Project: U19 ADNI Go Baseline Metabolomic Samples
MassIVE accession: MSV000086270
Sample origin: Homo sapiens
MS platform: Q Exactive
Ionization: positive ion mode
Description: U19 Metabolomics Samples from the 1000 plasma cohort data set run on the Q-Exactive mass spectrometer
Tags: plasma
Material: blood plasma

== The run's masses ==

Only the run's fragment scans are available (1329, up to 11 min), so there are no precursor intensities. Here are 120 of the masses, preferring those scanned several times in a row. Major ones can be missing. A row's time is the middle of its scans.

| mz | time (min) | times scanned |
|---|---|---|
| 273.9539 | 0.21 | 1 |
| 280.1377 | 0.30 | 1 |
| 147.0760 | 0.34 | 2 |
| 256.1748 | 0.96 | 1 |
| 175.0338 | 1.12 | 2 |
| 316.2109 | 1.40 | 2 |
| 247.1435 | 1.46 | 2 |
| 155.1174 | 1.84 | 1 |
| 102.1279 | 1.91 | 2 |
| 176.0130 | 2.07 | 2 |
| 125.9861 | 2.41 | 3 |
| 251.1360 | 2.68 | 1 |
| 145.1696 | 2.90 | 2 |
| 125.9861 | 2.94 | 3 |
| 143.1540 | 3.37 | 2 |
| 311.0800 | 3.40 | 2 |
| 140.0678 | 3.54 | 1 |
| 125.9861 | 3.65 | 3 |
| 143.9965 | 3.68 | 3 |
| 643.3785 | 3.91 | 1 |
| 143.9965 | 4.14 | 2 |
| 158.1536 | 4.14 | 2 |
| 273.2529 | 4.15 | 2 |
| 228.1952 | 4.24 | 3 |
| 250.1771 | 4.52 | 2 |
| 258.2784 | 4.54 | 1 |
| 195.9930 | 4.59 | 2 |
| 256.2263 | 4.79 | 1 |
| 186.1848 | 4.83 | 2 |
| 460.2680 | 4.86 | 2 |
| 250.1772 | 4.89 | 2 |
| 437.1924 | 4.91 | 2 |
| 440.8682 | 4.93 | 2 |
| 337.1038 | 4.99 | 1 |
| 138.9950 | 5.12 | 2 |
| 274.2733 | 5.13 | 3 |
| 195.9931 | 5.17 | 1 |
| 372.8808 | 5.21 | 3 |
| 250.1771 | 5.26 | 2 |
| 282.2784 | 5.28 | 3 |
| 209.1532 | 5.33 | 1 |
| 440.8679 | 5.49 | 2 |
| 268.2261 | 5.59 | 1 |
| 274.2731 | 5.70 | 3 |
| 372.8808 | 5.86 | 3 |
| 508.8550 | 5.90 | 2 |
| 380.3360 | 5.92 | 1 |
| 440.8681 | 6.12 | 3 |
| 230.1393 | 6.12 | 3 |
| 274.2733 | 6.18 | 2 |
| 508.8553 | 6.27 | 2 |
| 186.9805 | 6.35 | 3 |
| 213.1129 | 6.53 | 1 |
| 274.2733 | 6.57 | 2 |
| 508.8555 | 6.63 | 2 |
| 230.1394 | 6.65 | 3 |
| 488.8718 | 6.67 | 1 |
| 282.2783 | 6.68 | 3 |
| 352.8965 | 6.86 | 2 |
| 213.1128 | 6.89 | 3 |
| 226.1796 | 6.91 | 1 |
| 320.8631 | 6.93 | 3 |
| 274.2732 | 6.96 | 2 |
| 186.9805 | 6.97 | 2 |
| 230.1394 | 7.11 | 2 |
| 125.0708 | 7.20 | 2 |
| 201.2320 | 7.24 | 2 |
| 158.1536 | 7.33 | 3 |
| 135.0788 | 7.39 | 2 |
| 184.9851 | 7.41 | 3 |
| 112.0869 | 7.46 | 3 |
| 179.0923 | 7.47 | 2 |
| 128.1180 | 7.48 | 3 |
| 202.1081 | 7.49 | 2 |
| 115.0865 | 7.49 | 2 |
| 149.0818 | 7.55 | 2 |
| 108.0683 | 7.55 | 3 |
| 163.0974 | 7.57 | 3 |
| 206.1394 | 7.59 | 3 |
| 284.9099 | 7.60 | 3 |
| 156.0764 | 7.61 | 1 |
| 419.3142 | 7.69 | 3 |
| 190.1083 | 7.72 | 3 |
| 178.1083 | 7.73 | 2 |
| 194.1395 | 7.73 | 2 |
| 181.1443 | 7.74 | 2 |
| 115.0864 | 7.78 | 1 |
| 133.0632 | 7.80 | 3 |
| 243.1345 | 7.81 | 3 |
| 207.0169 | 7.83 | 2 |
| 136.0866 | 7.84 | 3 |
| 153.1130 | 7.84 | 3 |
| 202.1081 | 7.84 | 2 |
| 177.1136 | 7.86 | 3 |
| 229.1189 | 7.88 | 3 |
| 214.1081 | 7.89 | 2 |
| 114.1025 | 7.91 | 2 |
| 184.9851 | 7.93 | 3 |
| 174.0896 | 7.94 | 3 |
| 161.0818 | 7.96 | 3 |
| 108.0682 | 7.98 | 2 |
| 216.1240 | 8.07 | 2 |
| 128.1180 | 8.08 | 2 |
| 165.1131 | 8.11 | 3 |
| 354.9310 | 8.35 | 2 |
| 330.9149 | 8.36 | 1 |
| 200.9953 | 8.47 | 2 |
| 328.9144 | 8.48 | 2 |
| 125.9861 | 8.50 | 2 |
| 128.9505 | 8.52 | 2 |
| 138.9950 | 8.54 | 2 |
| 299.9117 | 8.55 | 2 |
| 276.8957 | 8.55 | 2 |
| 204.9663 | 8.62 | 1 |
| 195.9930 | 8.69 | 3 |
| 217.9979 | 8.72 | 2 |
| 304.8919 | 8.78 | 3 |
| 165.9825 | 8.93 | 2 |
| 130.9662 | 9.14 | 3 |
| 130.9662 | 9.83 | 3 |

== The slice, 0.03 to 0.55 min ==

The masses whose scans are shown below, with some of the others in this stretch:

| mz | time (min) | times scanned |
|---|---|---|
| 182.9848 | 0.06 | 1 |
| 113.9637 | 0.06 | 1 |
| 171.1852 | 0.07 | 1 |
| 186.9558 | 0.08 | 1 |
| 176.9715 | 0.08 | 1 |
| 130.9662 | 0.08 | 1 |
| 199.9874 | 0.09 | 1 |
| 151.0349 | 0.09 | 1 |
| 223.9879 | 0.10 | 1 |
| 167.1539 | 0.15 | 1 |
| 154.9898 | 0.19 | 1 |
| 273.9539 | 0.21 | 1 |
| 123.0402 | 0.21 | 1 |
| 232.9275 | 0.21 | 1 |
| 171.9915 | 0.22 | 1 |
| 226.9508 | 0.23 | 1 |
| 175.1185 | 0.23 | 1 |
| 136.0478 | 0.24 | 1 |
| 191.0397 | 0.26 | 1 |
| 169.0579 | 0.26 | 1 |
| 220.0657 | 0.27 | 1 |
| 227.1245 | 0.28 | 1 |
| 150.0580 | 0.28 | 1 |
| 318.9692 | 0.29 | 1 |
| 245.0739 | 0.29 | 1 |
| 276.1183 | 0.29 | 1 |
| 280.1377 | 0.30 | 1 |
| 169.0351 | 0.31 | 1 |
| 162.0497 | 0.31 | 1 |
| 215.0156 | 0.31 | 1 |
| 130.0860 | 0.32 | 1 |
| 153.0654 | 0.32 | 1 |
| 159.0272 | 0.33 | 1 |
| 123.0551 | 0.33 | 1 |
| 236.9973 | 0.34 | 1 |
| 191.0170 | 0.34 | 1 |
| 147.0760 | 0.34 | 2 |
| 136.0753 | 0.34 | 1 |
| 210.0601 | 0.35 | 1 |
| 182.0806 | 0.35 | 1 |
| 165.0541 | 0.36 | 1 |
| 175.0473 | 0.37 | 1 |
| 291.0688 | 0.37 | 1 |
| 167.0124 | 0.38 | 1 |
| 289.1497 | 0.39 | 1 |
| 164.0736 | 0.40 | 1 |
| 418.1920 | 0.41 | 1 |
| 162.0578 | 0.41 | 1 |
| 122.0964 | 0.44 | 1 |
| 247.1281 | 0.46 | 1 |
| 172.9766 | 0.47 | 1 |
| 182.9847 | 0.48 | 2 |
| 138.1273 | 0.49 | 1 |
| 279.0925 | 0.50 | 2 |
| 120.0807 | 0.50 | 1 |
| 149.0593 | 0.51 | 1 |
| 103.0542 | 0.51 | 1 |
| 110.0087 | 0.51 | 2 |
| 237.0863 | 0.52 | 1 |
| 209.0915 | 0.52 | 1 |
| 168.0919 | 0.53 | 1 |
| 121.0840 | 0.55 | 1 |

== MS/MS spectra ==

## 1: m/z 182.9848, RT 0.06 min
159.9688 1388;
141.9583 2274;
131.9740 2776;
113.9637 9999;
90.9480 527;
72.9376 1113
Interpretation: Likely inorganic or metal-containing ion.

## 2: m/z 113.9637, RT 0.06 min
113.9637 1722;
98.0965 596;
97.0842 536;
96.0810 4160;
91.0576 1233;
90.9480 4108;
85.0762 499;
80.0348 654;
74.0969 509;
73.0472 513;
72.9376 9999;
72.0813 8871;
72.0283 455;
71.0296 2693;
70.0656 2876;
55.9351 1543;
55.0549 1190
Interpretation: Probably not a sample metabolite as such: iron adduct ion, FeC2H4NO+. This scan alone may not settle the call.

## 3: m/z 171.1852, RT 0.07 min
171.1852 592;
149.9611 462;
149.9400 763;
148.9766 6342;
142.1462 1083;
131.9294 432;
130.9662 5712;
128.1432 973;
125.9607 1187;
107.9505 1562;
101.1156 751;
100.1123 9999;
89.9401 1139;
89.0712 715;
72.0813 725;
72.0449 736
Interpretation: C10H23N2+; most likely C10H22N2 as [M+H]+. No structure assigned. Much of the strong signal is not assigned to this ion.

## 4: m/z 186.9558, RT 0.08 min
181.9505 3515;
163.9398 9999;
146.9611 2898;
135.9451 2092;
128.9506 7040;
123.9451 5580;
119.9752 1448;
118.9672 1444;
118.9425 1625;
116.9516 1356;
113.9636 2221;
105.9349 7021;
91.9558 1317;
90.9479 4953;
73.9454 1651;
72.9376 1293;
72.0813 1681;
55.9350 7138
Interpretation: Likely inorganic or metal-containing ion.

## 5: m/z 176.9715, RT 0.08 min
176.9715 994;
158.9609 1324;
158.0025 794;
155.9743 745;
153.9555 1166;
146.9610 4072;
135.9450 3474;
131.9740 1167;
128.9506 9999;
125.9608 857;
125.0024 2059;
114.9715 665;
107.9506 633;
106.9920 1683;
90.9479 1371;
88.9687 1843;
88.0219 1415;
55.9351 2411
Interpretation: Likely inorganic or metal-containing ion.

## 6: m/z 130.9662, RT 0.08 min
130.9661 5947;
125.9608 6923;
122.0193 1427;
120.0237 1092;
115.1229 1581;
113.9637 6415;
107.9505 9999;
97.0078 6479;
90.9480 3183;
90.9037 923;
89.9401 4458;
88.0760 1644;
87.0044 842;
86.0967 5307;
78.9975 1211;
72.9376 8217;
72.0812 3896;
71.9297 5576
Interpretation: Probably not a sample metabolite as such: iron adduct ion, FeC2H5NO2+.

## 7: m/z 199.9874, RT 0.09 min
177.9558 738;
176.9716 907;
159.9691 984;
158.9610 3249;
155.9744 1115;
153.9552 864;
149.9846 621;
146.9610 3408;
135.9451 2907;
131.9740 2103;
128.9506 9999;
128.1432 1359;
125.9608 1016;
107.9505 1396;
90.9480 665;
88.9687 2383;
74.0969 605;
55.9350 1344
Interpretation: Likely inorganic or metal-containing ion.

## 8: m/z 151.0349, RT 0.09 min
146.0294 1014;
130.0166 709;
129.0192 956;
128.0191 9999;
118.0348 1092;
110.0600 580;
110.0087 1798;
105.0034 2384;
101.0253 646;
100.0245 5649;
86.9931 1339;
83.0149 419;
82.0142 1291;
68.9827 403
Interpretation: Probably not a sample metabolite as such: magnesium adduct ion, MgC5H7N2O2+.

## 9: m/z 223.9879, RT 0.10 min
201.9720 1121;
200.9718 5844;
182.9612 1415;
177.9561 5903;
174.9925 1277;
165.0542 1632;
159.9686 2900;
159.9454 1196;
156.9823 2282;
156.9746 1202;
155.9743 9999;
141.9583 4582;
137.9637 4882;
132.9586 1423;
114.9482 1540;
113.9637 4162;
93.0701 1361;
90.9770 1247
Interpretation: Likely inorganic or metal-containing ion.

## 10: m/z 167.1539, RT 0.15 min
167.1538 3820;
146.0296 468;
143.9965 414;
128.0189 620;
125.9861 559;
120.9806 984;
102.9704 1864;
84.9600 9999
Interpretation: Ion formula probably C10H19N2+. This spectrum alone may not be enough to confirm it. Much of the strong signal is not assigned to this ion.

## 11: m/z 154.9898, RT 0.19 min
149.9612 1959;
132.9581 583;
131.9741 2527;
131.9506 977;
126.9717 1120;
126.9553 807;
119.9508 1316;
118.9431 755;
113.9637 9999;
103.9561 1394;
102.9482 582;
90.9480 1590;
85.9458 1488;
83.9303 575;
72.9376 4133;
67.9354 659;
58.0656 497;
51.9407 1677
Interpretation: Likely inorganic or metal-containing ion.

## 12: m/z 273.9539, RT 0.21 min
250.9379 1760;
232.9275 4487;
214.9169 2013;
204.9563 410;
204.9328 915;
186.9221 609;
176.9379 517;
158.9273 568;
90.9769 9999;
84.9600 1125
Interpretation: Likely inorganic or metal-containing ion.

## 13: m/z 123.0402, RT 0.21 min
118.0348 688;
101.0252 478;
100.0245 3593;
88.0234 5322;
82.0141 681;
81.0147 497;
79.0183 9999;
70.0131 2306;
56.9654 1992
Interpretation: Probably not a sample metabolite as such: magnesium adduct ion, MgC4H7N2O+. This scan alone may not settle the call.

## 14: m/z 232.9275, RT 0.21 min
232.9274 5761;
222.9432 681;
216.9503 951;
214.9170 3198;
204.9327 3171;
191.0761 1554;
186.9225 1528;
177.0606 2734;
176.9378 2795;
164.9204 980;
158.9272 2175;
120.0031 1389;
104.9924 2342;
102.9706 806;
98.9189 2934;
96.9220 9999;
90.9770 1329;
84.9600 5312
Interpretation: Likely inorganic or metal-containing ion.

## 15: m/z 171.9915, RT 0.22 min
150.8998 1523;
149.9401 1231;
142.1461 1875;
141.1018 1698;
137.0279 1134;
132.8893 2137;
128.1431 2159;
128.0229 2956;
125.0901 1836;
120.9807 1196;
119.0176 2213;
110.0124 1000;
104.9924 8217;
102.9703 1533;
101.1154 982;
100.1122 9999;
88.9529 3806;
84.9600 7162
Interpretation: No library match. No confident formula.

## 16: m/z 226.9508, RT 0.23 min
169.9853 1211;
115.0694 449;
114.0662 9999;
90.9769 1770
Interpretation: Likely salt cluster ion. This scan alone may not settle the call.

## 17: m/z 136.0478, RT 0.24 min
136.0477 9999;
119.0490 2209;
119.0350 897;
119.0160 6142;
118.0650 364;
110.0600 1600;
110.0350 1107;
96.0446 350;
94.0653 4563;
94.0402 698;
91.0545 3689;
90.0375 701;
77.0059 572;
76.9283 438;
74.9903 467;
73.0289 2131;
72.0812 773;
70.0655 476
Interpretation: Ion formula C4H7N3NaO+; adduct and structure open. This ion alone may not settle the call. Much of the strong signal is not assigned to this ion.

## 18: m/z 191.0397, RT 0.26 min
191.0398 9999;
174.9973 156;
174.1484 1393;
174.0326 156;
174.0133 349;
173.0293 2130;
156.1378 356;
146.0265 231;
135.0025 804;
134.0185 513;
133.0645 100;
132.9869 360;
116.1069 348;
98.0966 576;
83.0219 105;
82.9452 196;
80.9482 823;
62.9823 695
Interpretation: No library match. No confident formula. Mass differences fit NH3 to 174.0133, H2O to 173.0293.

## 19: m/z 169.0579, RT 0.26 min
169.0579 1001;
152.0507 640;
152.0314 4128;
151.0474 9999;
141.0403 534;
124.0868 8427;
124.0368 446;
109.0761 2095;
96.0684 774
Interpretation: C5H10N2O3, seen as [M+Na]+; assigned to Glutamine, NC(=O)CCC(N)C(=O)O. Class: Carboxylic acids and derivatives.
Chance of each structure for C5H10N2O3 [M+Na]+: 0.94 Glutamine, NC(=O)CCC(N)C(=O)O; 0.06 something else
Peak formulas, by exact mass: 169.0579 precursor; 152.0314 C5H7NNaO3+ (loss of NH3); 151.0474 C5H8N2NaO2+ (loss of H2O); 124.0368 C4H7NNaO2+ (loss of CH3NO)

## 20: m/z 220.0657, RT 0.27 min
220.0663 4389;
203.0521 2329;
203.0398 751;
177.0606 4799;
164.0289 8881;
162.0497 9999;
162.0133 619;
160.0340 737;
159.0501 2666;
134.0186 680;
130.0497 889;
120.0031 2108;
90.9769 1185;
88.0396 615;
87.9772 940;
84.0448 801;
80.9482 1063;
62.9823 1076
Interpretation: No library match. No confident formula. Mass differences fit HNCO to 177.0606. Fragments with one fitting formula: 88.0396 C3H6NO2+, 84.0448 C4H6NO+.

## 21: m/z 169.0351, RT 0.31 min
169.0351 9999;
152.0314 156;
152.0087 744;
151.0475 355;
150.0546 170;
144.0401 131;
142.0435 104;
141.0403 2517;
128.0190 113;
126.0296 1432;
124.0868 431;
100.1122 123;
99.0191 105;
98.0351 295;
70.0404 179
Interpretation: Likely Uric acid, O=c1[nH]c(=O)c2[nH]c(O)nc2[nH]1 (C5H4N4O3, [M+H]+). Class: Imidazopyrimidines.
Chance of each structure for C5H4N4O3 [M+H]+: 0.78 Uric acid, O=c1[nH]c(=O)c2[nH]c(O)nc2[nH]1; 0.05 2,4-dihydro-1H-pyrazolo[4,3-d]pyrimidine-3,5,7-trione, O=c1[nH]c(=O)c2[nH][nH]c(=O)c2[nH]1; 0.17 something else
Peak formulas, by exact mass: 169.0351 precursor; 141.0403 C4H5N4O2+ (loss of CO); 126.0296 C4H4N3O2+ (loss of HNCO); 99.0191 C3H3N2O2+ (loss of C2H2N2O); 98.0351 C3H4N3O+ (loss of C2HNO2)

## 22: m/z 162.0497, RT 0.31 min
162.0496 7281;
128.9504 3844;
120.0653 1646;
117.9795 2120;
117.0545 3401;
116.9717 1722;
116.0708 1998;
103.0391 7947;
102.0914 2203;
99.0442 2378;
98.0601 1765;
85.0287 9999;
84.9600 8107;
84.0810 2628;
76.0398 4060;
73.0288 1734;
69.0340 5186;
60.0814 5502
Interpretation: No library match. No confident formula.

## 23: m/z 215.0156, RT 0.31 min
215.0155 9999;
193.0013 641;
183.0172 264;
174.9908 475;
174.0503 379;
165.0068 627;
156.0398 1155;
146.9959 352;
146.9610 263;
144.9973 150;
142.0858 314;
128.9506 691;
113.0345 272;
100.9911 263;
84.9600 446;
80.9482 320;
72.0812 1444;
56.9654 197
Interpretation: Ion formula probably C6H8NaO7+.

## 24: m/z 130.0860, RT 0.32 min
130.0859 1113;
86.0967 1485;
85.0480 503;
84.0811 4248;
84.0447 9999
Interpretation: [M+H]+ of C6H11NO2; best candidate, uncertain: Pipecolic acid, O=C(O)C1CCCCN1. Class: Carboxylic acids and derivatives.
Chance of each structure for C6H11NO2 [M+H]+: 0.68 Pipecolic acid, O=C(O)C1CCCCN1; 0.32 something else
Peak formulas, by exact mass: 130.0859 precursor; 86.0967 C5H12N+ (loss of CO2); 84.0811 C5H10N+ (loss of CH2O2); 84.0447 C4H6NO+ (loss of C2H6O)

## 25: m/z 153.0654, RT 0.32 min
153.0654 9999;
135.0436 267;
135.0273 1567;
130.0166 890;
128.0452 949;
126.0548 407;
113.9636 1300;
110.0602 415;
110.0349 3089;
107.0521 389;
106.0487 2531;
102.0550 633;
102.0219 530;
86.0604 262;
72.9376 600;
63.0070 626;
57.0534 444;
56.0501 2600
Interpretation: C7H9N2O2+; most likely C7H8N2O2 as [M+H]+. No structure assigned.

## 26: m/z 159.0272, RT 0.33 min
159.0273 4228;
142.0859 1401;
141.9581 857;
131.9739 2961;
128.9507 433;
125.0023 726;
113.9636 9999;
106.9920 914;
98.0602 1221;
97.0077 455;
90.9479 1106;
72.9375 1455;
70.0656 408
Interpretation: Likely inorganic or metal-containing ion. This scan alone may not settle the call.

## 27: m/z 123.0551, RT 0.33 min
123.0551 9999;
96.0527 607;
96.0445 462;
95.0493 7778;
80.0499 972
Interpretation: Ion formula C6H7N2O+; adduct and structure open.

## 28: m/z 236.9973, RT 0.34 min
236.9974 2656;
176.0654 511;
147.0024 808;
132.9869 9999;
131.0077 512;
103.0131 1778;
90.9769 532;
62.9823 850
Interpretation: Likely inorganic or metal-containing ion. This scan alone may not settle the call.

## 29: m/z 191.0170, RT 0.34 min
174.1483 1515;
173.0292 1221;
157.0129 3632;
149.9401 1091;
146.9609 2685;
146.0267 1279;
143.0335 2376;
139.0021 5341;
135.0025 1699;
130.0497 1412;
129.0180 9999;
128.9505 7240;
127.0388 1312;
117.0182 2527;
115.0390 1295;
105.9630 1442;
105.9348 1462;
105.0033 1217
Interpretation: Elutes with scan 21, and together they fit one molecule, C5H4N4O3, as [M+H]+ there and [M+Na]+ here. Going by this scan only: Likely inorganic or metal-containing ion. This scan alone may not settle the call.

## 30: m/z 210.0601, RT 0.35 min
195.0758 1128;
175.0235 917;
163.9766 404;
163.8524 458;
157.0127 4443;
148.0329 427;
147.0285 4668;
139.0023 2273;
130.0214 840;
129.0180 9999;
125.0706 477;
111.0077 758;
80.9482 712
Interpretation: C6H8O7, seen as [M+NH4]+; assigned to Citric acid, O=C(O)CC(O)(CC(=O)O)C(=O)O. Class: Carboxylic acids and derivatives.
Chance of each structure for C6H8O7 [M+NH4]+: 0.90 Citric acid, O=C(O)CC(O)(CC(=O)O)C(=O)O; 0.10 something else
Peak formulas, by exact mass: 175.0235 C6H7O6+ (loss of H2O + NH3); 157.0127 C6H5O5+ (loss of 2 H2O + NH3); 147.0285 C5H7O5+ (loss of CH5NO2); 129.0180 C5H5O4+; 111.0077 C5H3O3+

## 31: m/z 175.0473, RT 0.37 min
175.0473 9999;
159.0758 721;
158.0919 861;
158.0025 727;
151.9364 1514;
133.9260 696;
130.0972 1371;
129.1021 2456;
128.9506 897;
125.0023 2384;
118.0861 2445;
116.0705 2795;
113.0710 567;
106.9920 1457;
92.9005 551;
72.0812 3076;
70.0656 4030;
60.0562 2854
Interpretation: Elutes with scan 25, and together they fit one molecule, C7H8N2O2, as [M+H]+ there and [M+Na]+ here. That would make the ion C7H8N2NaO2+.

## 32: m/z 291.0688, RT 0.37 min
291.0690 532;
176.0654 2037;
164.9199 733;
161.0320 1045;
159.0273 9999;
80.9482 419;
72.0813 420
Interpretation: Likely Inosine, O=c1nc[nH]c2c1ncn2C1OC(CO)C(O)C1O (C10H12N4O5, [M+Na]+). Class: Purine nucleosides.
Chance of each structure for C10H12N4O5 [M+Na]+: 0.80 Inosine, O=c1nc[nH]c2c1ncn2C1OC(CO)C(O)C1O; 0.03 Allopurinol riboside, OCC1OC(n2ncc3c(O)ncnc32)C(O)C1O; 0.17 something else
Peak formulas, by exact mass: 291.0690 precursor; 176.0654 C5H10N3O4+; 161.0320 C6H6N2NaO2+; 159.0273 C5H4N4NaO+; 72.0813 C4H10N+

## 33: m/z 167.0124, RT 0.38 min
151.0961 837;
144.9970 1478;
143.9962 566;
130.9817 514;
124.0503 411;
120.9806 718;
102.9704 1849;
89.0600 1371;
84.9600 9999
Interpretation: Likely inorganic or metal-containing ion.

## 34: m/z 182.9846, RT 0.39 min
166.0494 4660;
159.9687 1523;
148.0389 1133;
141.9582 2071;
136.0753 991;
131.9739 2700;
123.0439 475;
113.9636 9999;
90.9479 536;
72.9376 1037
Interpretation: Likely inorganic or metal-containing ion.

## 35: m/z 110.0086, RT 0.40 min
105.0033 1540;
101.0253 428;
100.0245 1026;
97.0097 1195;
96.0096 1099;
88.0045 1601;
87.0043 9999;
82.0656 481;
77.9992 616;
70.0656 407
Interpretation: Probably not a sample metabolite as such: magnesium adduct ion, MgC3H4NO2+.

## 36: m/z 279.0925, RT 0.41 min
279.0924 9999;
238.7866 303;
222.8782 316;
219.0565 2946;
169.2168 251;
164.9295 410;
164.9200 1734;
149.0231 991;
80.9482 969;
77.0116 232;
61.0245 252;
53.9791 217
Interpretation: Ion formula C18H16OP+; adduct and structure open.

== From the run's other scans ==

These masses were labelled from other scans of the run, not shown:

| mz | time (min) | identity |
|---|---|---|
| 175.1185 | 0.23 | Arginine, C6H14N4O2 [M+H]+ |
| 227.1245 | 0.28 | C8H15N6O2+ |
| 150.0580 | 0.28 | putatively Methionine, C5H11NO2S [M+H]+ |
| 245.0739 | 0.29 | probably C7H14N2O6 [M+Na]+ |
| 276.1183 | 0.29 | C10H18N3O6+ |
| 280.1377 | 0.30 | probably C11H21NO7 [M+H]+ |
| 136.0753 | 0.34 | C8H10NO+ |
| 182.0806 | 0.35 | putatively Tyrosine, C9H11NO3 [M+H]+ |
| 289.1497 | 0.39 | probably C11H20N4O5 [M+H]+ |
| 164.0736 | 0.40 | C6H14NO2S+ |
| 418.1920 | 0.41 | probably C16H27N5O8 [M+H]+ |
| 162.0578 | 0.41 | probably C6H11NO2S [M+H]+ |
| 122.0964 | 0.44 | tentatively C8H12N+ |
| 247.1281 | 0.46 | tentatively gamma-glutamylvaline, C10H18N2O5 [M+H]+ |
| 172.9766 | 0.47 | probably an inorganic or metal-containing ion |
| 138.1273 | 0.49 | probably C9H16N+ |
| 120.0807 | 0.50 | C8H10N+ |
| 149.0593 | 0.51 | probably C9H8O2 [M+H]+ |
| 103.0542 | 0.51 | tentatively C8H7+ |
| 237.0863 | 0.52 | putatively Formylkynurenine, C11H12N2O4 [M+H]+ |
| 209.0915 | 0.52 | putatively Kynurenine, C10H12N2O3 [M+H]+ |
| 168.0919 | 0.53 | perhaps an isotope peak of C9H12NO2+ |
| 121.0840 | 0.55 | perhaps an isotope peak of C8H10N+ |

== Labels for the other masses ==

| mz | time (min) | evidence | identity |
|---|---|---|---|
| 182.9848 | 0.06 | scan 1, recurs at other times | probably an inorganic or metal-containing ion (perhaps background, or a peak's tail) |
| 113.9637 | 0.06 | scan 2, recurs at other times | probably an iron adduct ion (perhaps background, or a peak's tail) |
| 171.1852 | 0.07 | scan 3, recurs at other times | probably C10H22N2 [M+H]+ (the spectrum may be mixed) (perhaps background, or a peak's tail) |
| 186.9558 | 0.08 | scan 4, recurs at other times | probably an inorganic or metal-containing ion (perhaps background, or a peak's tail) |
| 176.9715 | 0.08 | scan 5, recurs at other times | probably an inorganic or metal-containing ion (perhaps background, or a peak's tail) |
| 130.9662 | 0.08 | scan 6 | probably an iron adduct ion |
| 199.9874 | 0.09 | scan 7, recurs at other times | probably an inorganic or metal-containing ion (perhaps background, or a peak's tail) |
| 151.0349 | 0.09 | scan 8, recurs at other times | probably a magnesium adduct ion (perhaps background, or a peak's tail) |
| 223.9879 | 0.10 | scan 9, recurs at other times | probably an inorganic or metal-containing ion (perhaps background, or a peak's tail) |
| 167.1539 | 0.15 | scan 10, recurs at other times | tentatively C10H19N2+ (the spectrum may be mixed) (perhaps background, or a peak's tail) |
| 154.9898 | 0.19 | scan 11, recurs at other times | probably an inorganic or metal-containing ion (perhaps background, or a peak's tail) |
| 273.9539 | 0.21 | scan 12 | probably an inorganic or metal-containing ion |
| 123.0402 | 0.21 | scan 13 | probably a magnesium adduct ion |
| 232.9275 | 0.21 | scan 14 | probably an inorganic or metal-containing ion |
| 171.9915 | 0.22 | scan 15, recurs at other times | not assigned (perhaps background, or a peak's tail) |
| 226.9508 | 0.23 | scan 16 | probably a salt cluster ion |
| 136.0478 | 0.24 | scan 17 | probably C4H7N3NaO+ (the spectrum may be mixed) |
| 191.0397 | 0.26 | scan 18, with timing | probably [M+2Na-H]+ of the molecule that gives 169.0579 (Glutamine) |
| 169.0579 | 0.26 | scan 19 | Glutamine, C5H10N2O3 [M+Na]+ |
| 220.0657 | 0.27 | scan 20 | not assigned |
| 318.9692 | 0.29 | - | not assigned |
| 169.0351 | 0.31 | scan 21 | likely Uric acid, C5H4N4O3 [M+H]+ |
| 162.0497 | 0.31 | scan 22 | not assigned |
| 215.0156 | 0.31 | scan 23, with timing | probably [M+Na]+ of the molecule that gives 210.0601 (Citric acid) |
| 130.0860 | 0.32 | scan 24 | tentatively Pipecolic acid, C6H11NO2 [M+H]+ |
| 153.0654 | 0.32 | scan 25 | probably C7H8N2O2 [M+H]+ |
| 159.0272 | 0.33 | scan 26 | probably an inorganic or metal-containing ion |
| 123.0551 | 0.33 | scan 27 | probably C6H7N2O+ |
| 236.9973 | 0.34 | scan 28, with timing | probably [M+2Na-H]+ of the molecule that gives 210.0601 (Citric acid) |
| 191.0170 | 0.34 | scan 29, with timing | probably [M+Na]+ of the molecule that gives 169.0351 (likely Uric acid) |
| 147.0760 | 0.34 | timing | probably [M+H]+ of the molecule that gives 169.0579 (Glutamine) |
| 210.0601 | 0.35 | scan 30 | Citric acid, C6H8O7 [M+NH4]+ |
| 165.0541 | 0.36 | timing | probably [M+H-NH3]+ of the molecule that gives 182.0806 (putatively Tyrosine) |
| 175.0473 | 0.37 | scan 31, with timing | probably [M+Na]+ of the molecule that gives 153.0654 (C7H8N2O2) |
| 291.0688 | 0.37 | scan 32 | likely Inosine, C10H12N4O5 [M+Na]+ |
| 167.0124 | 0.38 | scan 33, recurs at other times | probably an inorganic or metal-containing ion (perhaps background, or a peak's tail) |
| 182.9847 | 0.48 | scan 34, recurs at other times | probably an inorganic or metal-containing ion (perhaps background, or a peak's tail) |
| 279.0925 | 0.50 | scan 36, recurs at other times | probably C18H16OP+ (perhaps background, or a peak's tail) |
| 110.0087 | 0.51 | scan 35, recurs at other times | probably a magnesium adduct ion (perhaps background, or a peak's tail) |

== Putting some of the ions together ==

- At 0.26 min, 3 masses probably come from one molecule, Glutamine (C5H10N2O3): 169.0579 [M+Na]+, 147.0760 [M+H]+ and 191.0397 [M+2Na-H]+.
- At 0.31 min, 2 masses probably come from one molecule, likely Uric acid (C5H4N4O3): 169.0351 [M+H]+ and 191.0170 [M+Na]+.
- At 0.32 min, 2 masses probably come from one molecule, C7H8N2O2: 153.0654 [M+H]+ and 175.0473 [M+Na]+.
- At 0.35 min, 3 masses probably come from one molecule, Citric acid (C6H8O7): 210.0601 [M+NH4]+, 215.0156 [M+Na]+ and 236.9973 [M+2Na-H]+.
- At 0.35 min, 2 masses probably come from one molecule, putatively Tyrosine (C9H11NO3): 182.0806 [M+H]+ and 165.0541 [M+H-NH3]+.